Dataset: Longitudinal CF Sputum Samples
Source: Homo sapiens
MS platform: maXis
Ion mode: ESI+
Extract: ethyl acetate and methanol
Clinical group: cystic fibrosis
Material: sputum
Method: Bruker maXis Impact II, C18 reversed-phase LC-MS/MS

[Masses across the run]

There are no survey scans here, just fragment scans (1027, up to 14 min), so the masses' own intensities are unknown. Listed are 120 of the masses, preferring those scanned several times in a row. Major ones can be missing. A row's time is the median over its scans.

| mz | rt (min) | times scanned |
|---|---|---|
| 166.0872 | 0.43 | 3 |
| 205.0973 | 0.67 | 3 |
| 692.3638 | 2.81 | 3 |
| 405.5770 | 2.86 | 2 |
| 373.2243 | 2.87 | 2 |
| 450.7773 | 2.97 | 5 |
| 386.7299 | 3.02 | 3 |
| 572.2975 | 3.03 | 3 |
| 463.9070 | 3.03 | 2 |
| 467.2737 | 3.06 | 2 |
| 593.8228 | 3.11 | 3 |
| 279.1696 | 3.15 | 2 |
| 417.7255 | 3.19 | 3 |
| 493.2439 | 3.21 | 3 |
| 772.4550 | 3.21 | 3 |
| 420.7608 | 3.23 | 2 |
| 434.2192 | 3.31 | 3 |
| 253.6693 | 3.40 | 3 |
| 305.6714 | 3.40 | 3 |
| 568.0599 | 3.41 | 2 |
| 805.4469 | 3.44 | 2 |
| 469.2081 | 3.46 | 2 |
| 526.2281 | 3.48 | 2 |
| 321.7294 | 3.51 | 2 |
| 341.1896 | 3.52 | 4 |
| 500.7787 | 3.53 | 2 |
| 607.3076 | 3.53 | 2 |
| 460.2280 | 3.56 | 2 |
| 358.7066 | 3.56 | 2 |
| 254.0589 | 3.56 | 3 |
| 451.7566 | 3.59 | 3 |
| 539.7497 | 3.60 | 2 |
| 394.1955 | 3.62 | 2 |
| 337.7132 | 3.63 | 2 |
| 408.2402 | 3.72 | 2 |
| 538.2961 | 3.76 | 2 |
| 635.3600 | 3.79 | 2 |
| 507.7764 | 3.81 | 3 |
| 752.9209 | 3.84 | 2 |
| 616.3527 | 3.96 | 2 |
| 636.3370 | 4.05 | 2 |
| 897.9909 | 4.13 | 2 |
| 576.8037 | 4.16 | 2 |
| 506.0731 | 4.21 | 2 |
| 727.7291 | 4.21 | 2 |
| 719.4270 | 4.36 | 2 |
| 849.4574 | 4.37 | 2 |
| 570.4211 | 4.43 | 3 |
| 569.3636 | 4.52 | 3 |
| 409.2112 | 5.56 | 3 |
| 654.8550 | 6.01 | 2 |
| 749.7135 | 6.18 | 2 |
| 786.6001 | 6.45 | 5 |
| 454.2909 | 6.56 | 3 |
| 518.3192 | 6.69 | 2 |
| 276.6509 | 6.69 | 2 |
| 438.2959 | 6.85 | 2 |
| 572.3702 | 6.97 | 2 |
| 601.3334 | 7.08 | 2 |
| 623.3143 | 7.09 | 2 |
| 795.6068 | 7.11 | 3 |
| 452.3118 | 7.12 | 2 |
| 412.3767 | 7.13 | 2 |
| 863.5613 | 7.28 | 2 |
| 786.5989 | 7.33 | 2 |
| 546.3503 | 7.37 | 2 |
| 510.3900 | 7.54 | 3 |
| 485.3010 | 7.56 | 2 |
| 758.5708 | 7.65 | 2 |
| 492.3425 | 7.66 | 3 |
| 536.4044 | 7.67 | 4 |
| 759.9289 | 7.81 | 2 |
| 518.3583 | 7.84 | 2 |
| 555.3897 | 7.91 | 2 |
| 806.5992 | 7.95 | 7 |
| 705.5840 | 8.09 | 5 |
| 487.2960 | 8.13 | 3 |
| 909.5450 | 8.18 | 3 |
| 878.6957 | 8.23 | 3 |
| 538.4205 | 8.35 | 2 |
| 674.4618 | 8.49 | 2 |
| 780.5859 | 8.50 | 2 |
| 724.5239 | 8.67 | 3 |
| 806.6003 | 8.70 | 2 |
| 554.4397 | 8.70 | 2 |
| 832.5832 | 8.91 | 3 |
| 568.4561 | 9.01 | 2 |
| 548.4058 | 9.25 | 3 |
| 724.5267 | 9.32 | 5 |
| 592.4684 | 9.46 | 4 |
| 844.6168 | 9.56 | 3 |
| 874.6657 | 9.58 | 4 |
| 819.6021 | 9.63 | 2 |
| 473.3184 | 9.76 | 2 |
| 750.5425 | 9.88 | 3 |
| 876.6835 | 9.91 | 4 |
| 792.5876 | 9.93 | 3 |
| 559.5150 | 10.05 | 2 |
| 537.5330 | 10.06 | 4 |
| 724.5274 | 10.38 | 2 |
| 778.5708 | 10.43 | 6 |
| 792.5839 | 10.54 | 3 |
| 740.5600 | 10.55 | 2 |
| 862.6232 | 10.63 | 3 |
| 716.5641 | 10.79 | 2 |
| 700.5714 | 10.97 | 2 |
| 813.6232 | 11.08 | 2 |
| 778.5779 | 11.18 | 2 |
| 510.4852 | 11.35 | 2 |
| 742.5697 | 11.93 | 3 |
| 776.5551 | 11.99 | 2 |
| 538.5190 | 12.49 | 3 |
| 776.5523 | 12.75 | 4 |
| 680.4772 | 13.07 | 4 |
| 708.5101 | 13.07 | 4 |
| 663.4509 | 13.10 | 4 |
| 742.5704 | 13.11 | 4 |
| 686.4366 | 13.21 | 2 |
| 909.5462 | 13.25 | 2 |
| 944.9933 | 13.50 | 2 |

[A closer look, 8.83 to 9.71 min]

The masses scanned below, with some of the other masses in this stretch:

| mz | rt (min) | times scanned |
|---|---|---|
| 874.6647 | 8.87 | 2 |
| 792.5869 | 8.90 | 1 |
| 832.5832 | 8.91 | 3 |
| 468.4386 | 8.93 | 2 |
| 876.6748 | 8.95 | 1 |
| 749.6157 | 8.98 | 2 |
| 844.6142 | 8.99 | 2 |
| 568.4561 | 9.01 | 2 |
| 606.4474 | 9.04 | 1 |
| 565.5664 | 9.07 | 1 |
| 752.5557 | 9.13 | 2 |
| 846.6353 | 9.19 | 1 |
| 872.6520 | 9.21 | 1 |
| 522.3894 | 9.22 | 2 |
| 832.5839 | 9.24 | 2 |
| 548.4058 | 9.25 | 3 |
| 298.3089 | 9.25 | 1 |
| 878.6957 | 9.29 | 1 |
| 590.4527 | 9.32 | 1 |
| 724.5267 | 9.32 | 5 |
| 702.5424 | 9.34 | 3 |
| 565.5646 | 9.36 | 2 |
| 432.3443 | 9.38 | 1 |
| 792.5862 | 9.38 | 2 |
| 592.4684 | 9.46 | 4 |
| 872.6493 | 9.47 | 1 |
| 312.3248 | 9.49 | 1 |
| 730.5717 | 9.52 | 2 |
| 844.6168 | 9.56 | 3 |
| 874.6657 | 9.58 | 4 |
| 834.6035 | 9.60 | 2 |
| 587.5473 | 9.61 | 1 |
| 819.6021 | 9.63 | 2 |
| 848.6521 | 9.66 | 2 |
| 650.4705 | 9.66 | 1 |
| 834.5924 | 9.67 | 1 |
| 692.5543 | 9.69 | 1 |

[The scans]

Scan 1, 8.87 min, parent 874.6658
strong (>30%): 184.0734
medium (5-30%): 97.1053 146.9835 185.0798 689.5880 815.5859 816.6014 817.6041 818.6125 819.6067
A weak lead: PC O-44:7, C52H92NO7P, [M+H]+. A better scan would help confirm this. (p = 0.69).
Fragment ions:
m/z 146.9835 C4H4O4P+
m/z 184.0734 C5H15NO4P+
m/z 185.0798 C9H13O4+
m/z 689.5880 C47H77O3+

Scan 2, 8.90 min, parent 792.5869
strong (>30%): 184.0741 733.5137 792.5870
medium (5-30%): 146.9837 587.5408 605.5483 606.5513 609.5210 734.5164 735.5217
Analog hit: PC 36:1 | [M+Na]+ | delta -18.0106 | -H2O. That gives C44H84NNaO7P+. The link is tentative.
Fragment ions:
m/z 146.9837 C4H4O4P+
m/z 587.5408 C39H71O3+
m/z 733.5137 C41H75NaO7P+ (C3H9N lost)
m/z 792.5870 precursor

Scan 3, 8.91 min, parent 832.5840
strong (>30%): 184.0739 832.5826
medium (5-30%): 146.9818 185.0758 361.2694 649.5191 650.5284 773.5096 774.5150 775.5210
Ion formula probably C46H84NNaO8P+. (p = 0.61). Likely class: Glycerophospholipids.
Fragment ions:
m/z 146.9818 C2H5NaO4P+
m/z 361.2694 C21H38NaO3+
m/z 773.5096 C43H75NaO8P+ (C3H9N lost)
m/z 775.5210 C43H77NaO8P+ (C3H7N lost)
m/z 832.5826 precursor

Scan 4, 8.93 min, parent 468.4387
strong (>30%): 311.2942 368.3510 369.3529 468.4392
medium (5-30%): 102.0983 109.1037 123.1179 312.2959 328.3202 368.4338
Tentatively CCCCCCCCCCCCCCCCCC(=O)OCCN1C(C)(C)CC(O)CC1(C)C or a related isomer (C29H57NO3, [M+H]+). A better scan would help confirm this. (p = 0.70).
Fragment ions:
m/z 311.2942 C20H39O2+ (C9H19NO lost)
m/z 328.3202 C20H42NO2+ (C9H16O lost)
m/z 368.3510 C23H46NO2+ (C6H12O lost)
m/z 468.4392 precursor

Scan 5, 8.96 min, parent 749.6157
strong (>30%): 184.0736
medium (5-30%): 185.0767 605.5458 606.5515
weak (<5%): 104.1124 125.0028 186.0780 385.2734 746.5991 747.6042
Ranked ion formulas (unconfirmed): C41H86N2O7P+, score 0.22.

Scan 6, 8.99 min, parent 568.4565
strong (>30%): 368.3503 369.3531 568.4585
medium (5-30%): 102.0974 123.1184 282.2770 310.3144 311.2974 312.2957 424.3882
Ion formula probably C33H62NO6+. A better scan would help confirm this.

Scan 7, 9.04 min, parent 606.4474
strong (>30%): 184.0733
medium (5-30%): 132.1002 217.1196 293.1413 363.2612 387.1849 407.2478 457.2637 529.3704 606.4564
C32H65NO7P+; most likely C32H64NO7P as [M+H]+. No structure assigned. (p = 0.84).
Fragment ions:
m/z 184.0733 C5H15NO4P+

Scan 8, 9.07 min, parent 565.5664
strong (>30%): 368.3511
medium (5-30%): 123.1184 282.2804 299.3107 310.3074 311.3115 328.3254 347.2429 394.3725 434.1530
[M+H]+ of C36H72N2O2; probably N-[2-(hexadecanoylamino)ethyl]octadecanamide, CCCCCCCCCCCCCCCCCC(=O)NCCNC(=O)CCCCCCCCCCCCCCC or a near isomer. A better scan would help confirm this. (p = 0.71).
Fragment ions:
m/z 282.2804 C18H36NO+
m/z 368.3511 C23H46NO2+ (C13H27N lost)

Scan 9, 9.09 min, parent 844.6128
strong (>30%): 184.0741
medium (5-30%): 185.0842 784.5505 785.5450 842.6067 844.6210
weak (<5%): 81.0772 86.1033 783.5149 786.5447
A weak lead: PC O-42:8, C50H86NO7P, [M+H]+. A better scan would help confirm this. (p = 0.59).
Fragment ions:
m/z 184.0741 C5H15NO4P+
m/z 785.5450 C47H78O7P+ (C3H9N lost)
m/z 786.5447 C46H77NO7P+ (C4H10 lost)
m/z 844.6210 precursor

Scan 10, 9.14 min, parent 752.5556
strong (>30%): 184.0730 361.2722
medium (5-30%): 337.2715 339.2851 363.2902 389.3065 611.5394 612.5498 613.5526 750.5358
Ion formula probably C43H79NO7P+. (p = 0.75).
Fragment ions:
m/z 184.0730 C5H15NO4P+
m/z 337.2715 C21H37O3+
m/z 361.2722 C23H37O3+
m/z 363.2902 C23H39O3+
m/z 611.5394 C41H71O3+ (C2H8NO4P lost)
m/z 612.5498 C37H75NO3P+ (C6H4O4 lost)
m/z 613.5526 C41H73O3+ (C2H6NO4P lost)

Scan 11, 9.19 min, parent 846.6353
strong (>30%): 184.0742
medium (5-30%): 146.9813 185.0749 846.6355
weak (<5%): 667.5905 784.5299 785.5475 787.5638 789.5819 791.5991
A weak lead: PC O-42:7, C50H88NO7P, [M+H]+. A better scan would help confirm this. (p = 0.69).
Fragment ions:
m/z 184.0742 C5H15NO4P+
m/z 846.6355 precursor

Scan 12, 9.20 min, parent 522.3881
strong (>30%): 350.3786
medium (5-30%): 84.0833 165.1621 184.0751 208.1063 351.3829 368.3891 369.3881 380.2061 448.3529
Probably LPE O-22:1, C27H56NO6P, as [M+H]+. A better scan would help confirm this. (p = 0.71).
Fragment ions:
m/z 350.3786 C24H48N+ (C3H9O6P lost)
m/z 368.3891 C24H50NO+ (C3H7O5P lost)
m/z 448.3529 C24H51NO4P+ (C3H6O2 lost)

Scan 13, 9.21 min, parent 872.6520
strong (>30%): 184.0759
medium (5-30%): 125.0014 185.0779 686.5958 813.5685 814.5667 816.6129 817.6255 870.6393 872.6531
A weak lead: PC O-44:8, C52H90NO7P, [M+H]+. (p = 0.58).
Fragment ions:
m/z 184.0759 C12H10NO+
m/z 872.6531 precursor

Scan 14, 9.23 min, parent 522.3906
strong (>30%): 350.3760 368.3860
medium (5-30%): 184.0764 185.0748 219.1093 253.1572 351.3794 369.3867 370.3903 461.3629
Probably LPE O-22:1, C27H56NO6P, as [M+H]+. (p = 0.86).
Fragment ions:
m/z 350.3760 C24H48N+ (C3H9O6P lost)

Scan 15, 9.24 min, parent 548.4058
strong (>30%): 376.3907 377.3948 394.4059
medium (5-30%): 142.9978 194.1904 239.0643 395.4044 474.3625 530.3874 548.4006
Ion formula probably C29H59NO6P+. A better scan would help confirm this.

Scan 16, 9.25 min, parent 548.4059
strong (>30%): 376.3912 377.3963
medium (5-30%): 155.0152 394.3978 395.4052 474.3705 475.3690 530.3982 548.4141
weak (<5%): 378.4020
Ion formula probably C29H59NO6P+. A better scan would help confirm this. (p = 0.79).
Fragment ions:
m/z 376.3912 C26H50N+ (C3H9O6P lost)
m/z 474.3705 C26H53NO4P+ (C3H6O2 lost)
m/z 530.3982 C29H57NO5P+ (H2O lost)

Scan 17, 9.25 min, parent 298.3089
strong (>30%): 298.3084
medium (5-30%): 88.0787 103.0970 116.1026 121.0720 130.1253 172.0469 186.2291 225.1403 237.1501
Ion formula probably C19H40NO+.

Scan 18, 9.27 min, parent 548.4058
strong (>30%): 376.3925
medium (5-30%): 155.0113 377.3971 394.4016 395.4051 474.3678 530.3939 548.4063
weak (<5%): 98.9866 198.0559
Probably LPE O-24:2, C29H58NO6P, as [M+H]+. (p = 0.82).
Fragment ions:
m/z 376.3925 C26H50N+ (C3H9O6P lost)
m/z 394.4016 C26H52NO+ (C3H7O5P lost)
m/z 474.3678 C26H53NO4P+ (C3H6O2 lost)
m/z 530.3939 C29H57NO5P+ (H2O lost)
m/z 548.4063 precursor

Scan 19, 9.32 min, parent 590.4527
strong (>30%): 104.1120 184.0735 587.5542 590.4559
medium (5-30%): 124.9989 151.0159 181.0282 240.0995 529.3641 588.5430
A weak lead: LPC O-24:2, C32H64NO6P, [M+H]+. A better scan would help confirm this. (p = 0.69).
Fragment ions:
m/z 124.9989 C2H6O4P+
m/z 151.0159 C4H8O4P+
m/z 184.0735 C5H15NO4P+
m/z 240.0995 C8H19NO5P+
m/z 590.4559 precursor

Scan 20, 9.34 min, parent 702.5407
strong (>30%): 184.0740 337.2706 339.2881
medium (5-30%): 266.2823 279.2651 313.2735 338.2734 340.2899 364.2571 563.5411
The ion is C39H77NO7P+. (p = 0.97). Likely class: Glycerophospholipids. A better scan would help confirm this.
Fragment ions:
m/z 184.0740 C5H15NO4P+
m/z 266.2823 C18H36N+
m/z 313.2735 C19H37O3+
m/z 339.2881 C21H39O3+
m/z 563.5411 C37H71O3+ (C2H6NO4P lost)

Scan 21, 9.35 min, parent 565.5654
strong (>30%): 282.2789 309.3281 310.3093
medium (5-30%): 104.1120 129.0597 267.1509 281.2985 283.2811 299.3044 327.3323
[M+H]+ of C36H72N2O2; probably N-[2-(hexadecanoylamino)ethyl]octadecanamide, CCCCCCCCCCCCCCCCCC(=O)NCCNC(=O)CCCCCCCCCCCCCCC or a near isomer. A better scan would help confirm this. (p = 0.74).
Fragment ions:
m/z 282.2789 C18H36NO+
m/z 299.3044 C18H39N2O+
m/z 310.3093 C20H40NO+

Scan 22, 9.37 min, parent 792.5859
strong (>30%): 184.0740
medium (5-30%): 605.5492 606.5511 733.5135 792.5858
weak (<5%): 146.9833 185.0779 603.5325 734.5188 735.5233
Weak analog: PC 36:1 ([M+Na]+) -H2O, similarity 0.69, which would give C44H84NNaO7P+.

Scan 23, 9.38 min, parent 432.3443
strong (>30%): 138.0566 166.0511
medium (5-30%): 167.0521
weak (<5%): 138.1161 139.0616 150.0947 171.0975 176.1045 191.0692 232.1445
Ion formula probably C27H46NO3+. A better scan would help confirm this.

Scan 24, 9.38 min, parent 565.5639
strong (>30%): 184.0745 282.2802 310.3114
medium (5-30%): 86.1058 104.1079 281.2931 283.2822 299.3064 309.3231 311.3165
Ranked ion formulas (unconfirmed): C36H73N2O2+, score 0.43.

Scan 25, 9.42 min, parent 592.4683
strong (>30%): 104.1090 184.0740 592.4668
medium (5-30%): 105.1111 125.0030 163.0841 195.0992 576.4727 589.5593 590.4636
The ion is C32H67NO6P+. A better scan would help confirm this.

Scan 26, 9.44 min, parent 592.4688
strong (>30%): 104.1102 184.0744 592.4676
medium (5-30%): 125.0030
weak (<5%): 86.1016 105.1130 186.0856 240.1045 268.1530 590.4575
The ion is C32H67NO6P+. A better scan would help confirm this.

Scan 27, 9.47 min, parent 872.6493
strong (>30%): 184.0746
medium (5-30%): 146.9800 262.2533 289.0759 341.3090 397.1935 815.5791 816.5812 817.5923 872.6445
Ion formula probably C52H91NO7P+. (p = 0.51).
Fragment ions:
m/z 262.2533 C18H32N+
m/z 815.5791 C48H82NO7P+•
m/z 872.6445 precursor

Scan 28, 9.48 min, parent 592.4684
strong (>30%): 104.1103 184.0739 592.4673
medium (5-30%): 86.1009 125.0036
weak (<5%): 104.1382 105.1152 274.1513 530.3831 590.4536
The ion is C32H67NO6P+. A better scan would help confirm this.

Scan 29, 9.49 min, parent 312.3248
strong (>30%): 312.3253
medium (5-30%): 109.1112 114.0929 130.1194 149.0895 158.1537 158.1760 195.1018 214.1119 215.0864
Ion formula probably C20H42NO+.

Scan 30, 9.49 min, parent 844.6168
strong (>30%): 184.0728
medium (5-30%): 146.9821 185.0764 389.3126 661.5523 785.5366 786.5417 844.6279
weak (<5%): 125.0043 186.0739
Ion formula probably C48H88NNaO7P+. (p = 0.52).
Fragment ions:
m/z 146.9821 C2H5NaO4P+
m/z 186.0739 C6H13NNaO4+
m/z 844.6279 precursor

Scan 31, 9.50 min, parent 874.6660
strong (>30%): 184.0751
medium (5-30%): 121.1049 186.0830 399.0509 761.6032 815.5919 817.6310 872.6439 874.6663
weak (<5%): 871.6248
A weak lead: PC O-44:7, C52H92NO7P, [M+H]+. A better scan would help confirm this. (p = 0.69).
Fragment ions:
m/z 184.0751 C12H10NO+
m/z 815.5919 C49H84O7P+ (C3H9N lost)
m/z 874.6663 precursor

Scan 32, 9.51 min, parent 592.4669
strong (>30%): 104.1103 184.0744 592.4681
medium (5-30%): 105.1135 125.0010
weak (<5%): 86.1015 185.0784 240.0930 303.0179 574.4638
Ion formula probably C32H67NO6P+. A better scan would help confirm this.

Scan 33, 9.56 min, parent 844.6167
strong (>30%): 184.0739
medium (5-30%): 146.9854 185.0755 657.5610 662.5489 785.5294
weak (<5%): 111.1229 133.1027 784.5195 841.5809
A weak lead: PC O-42:8, C50H86NO7P, [M+H]+. (p = 0.58).
Fragment ions:
m/z 184.0739 C5H15NO4P+

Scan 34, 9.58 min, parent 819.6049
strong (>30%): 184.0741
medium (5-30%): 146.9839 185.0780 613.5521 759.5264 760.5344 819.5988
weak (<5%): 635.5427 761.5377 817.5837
A weak lead: PC O-40:7, C48H84NO7P, [M+H]+. The selected precursor is its M+1 isotope peak. (p = 0.54)

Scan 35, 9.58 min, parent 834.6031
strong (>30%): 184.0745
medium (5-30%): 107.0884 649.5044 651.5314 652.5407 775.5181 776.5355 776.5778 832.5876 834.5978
C48H85NO8P+; most likely C48H84NO8P as [M+H]+. No structure assigned. A better scan would help confirm this. (p = 0.75)

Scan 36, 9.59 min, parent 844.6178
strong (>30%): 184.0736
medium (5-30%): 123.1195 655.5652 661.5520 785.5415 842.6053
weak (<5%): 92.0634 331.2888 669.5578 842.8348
Ion formula probably C48H88NNaO7P+. (p = 0.52).
Fragment ions:
m/z 785.5415 C45H79NaO7P+ (C3H9N lost)

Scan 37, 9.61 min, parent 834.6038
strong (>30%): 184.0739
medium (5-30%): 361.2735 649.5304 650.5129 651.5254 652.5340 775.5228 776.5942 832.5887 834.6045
C48H85NO8P+; most likely C48H84NO8P as [M+H]+. No structure assigned. A better scan would help confirm this. (p = 0.81).
Fragment ions:
m/z 184.0739 C5H15NO4P+
m/z 361.2735 C23H37O3+
m/z 775.5228 C45H76O8P+ (C3H9N lost)
m/z 776.5942 C46H83NO6P+ (C2H2O2 lost)
m/z 834.6045 precursor

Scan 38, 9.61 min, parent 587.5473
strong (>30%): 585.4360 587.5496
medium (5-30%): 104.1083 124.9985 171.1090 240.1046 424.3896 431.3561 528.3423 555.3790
Ion formula probably C36H72N2NaO2+. Another ion of the same compound would help confirm this.

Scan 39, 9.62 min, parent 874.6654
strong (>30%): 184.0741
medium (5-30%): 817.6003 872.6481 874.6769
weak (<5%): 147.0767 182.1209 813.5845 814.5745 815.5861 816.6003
A weak lead: PC O-44:7, C52H92NO7P, [M+H]+. A better scan would help confirm this. (p = 0.69).
Fragment ions:
m/z 184.0741 C5H15NO4P+
m/z 817.6003 C48H84NO7P+•
m/z 874.6769 precursor

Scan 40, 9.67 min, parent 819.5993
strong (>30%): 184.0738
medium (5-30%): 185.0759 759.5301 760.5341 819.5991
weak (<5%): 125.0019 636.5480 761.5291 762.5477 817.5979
Ion formula probably C47H84N2O7P+. Another ion of the same compound would help confirm this. (p = 0.76).
Fragment ions:
m/z 184.0738 C5H15NO4P+
m/z 759.5301 C45H76O7P+ (C2H8N2 lost)
m/z 819.5991 precursor

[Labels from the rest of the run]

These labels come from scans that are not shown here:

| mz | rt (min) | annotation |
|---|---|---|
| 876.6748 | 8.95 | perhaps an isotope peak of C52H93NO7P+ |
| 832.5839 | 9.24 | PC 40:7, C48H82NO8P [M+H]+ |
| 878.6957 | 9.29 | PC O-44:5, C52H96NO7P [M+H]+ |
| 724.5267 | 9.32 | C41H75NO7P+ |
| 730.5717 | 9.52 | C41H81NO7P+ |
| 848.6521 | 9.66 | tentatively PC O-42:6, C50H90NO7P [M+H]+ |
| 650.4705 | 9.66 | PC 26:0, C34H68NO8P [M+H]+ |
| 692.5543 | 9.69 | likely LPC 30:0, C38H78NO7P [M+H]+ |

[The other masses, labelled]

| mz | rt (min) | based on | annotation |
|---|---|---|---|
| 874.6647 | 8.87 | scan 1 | tentatively PC O-44:7, C52H92NO7P [M+H]+ |
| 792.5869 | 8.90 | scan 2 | C44H84NNaO7P+ |
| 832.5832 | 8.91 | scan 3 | tentatively C46H84NNaO8P+ |
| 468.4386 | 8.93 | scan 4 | tentatively CCCCCCCCCCCCCCCCCC(=O)OCCN1C(C)(C)CC(O)CC1(C)C or an isomer, C29H57NO3 [M+H]+, usually a lab contaminant |
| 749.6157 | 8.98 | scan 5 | not assigned |
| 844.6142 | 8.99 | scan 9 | tentatively PC O-42:8, C50H86NO7P [M+H]+ |
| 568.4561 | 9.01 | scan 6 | tentatively C33H62NO6+ |
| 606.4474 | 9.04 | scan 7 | probably C32H64NO7P [M+H]+ |
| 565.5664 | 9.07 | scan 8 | likely N-[2-(hexadecanoylamino)ethyl]octadecanamide or an isomer, C36H72N2O2 [M+H]+, usually a lab contaminant |
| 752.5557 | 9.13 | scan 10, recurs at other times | tentatively C43H79NO7P+ (perhaps background, or a peak's tail) |
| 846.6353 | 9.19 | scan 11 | tentatively PC O-42:7, C50H88NO7P [M+H]+ |
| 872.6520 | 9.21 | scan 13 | tentatively PC O-44:8, C52H90NO7P [M+H]+ |
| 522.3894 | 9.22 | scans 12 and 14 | likely LPE O-22:1, C27H56NO6P [M+H]+ |
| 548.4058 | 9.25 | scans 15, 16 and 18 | likely LPE O-24:2, C29H58NO6P [M+H]+ |
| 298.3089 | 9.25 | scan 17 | tentatively C19H40NO+ |
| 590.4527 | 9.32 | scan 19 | tentatively LPC O-24:2, C32H64NO6P [M+H]+ |
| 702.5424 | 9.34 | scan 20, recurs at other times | probably C39H77NO7P+ (perhaps background, or a peak's tail) |
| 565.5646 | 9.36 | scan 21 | likely N-[2-(hexadecanoylamino)ethyl]octadecanamide or an isomer, C36H72N2O2 [M+H]+, usually a lab contaminant |
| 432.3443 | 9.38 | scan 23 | tentatively C27H46NO3+ |
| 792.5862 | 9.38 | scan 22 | not assigned |
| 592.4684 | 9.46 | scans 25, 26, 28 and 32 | probably C32H67NO6P+ |
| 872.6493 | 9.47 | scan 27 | tentatively C52H91NO7P+ |
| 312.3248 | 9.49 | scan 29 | tentatively C20H42NO+ |
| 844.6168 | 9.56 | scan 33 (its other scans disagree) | tentatively PC O-42:8, C50H86NO7P [M+H]+ |
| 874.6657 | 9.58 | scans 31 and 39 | tentatively PC O-44:7, C52H92NO7P [M+H]+ |
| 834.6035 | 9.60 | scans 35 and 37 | probably C48H84NO8P [M+H]+ |
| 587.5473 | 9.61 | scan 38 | tentatively C36H72N2NaO2+ |
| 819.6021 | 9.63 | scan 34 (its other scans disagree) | perhaps an isotope peak of C48H85NO7P+ |
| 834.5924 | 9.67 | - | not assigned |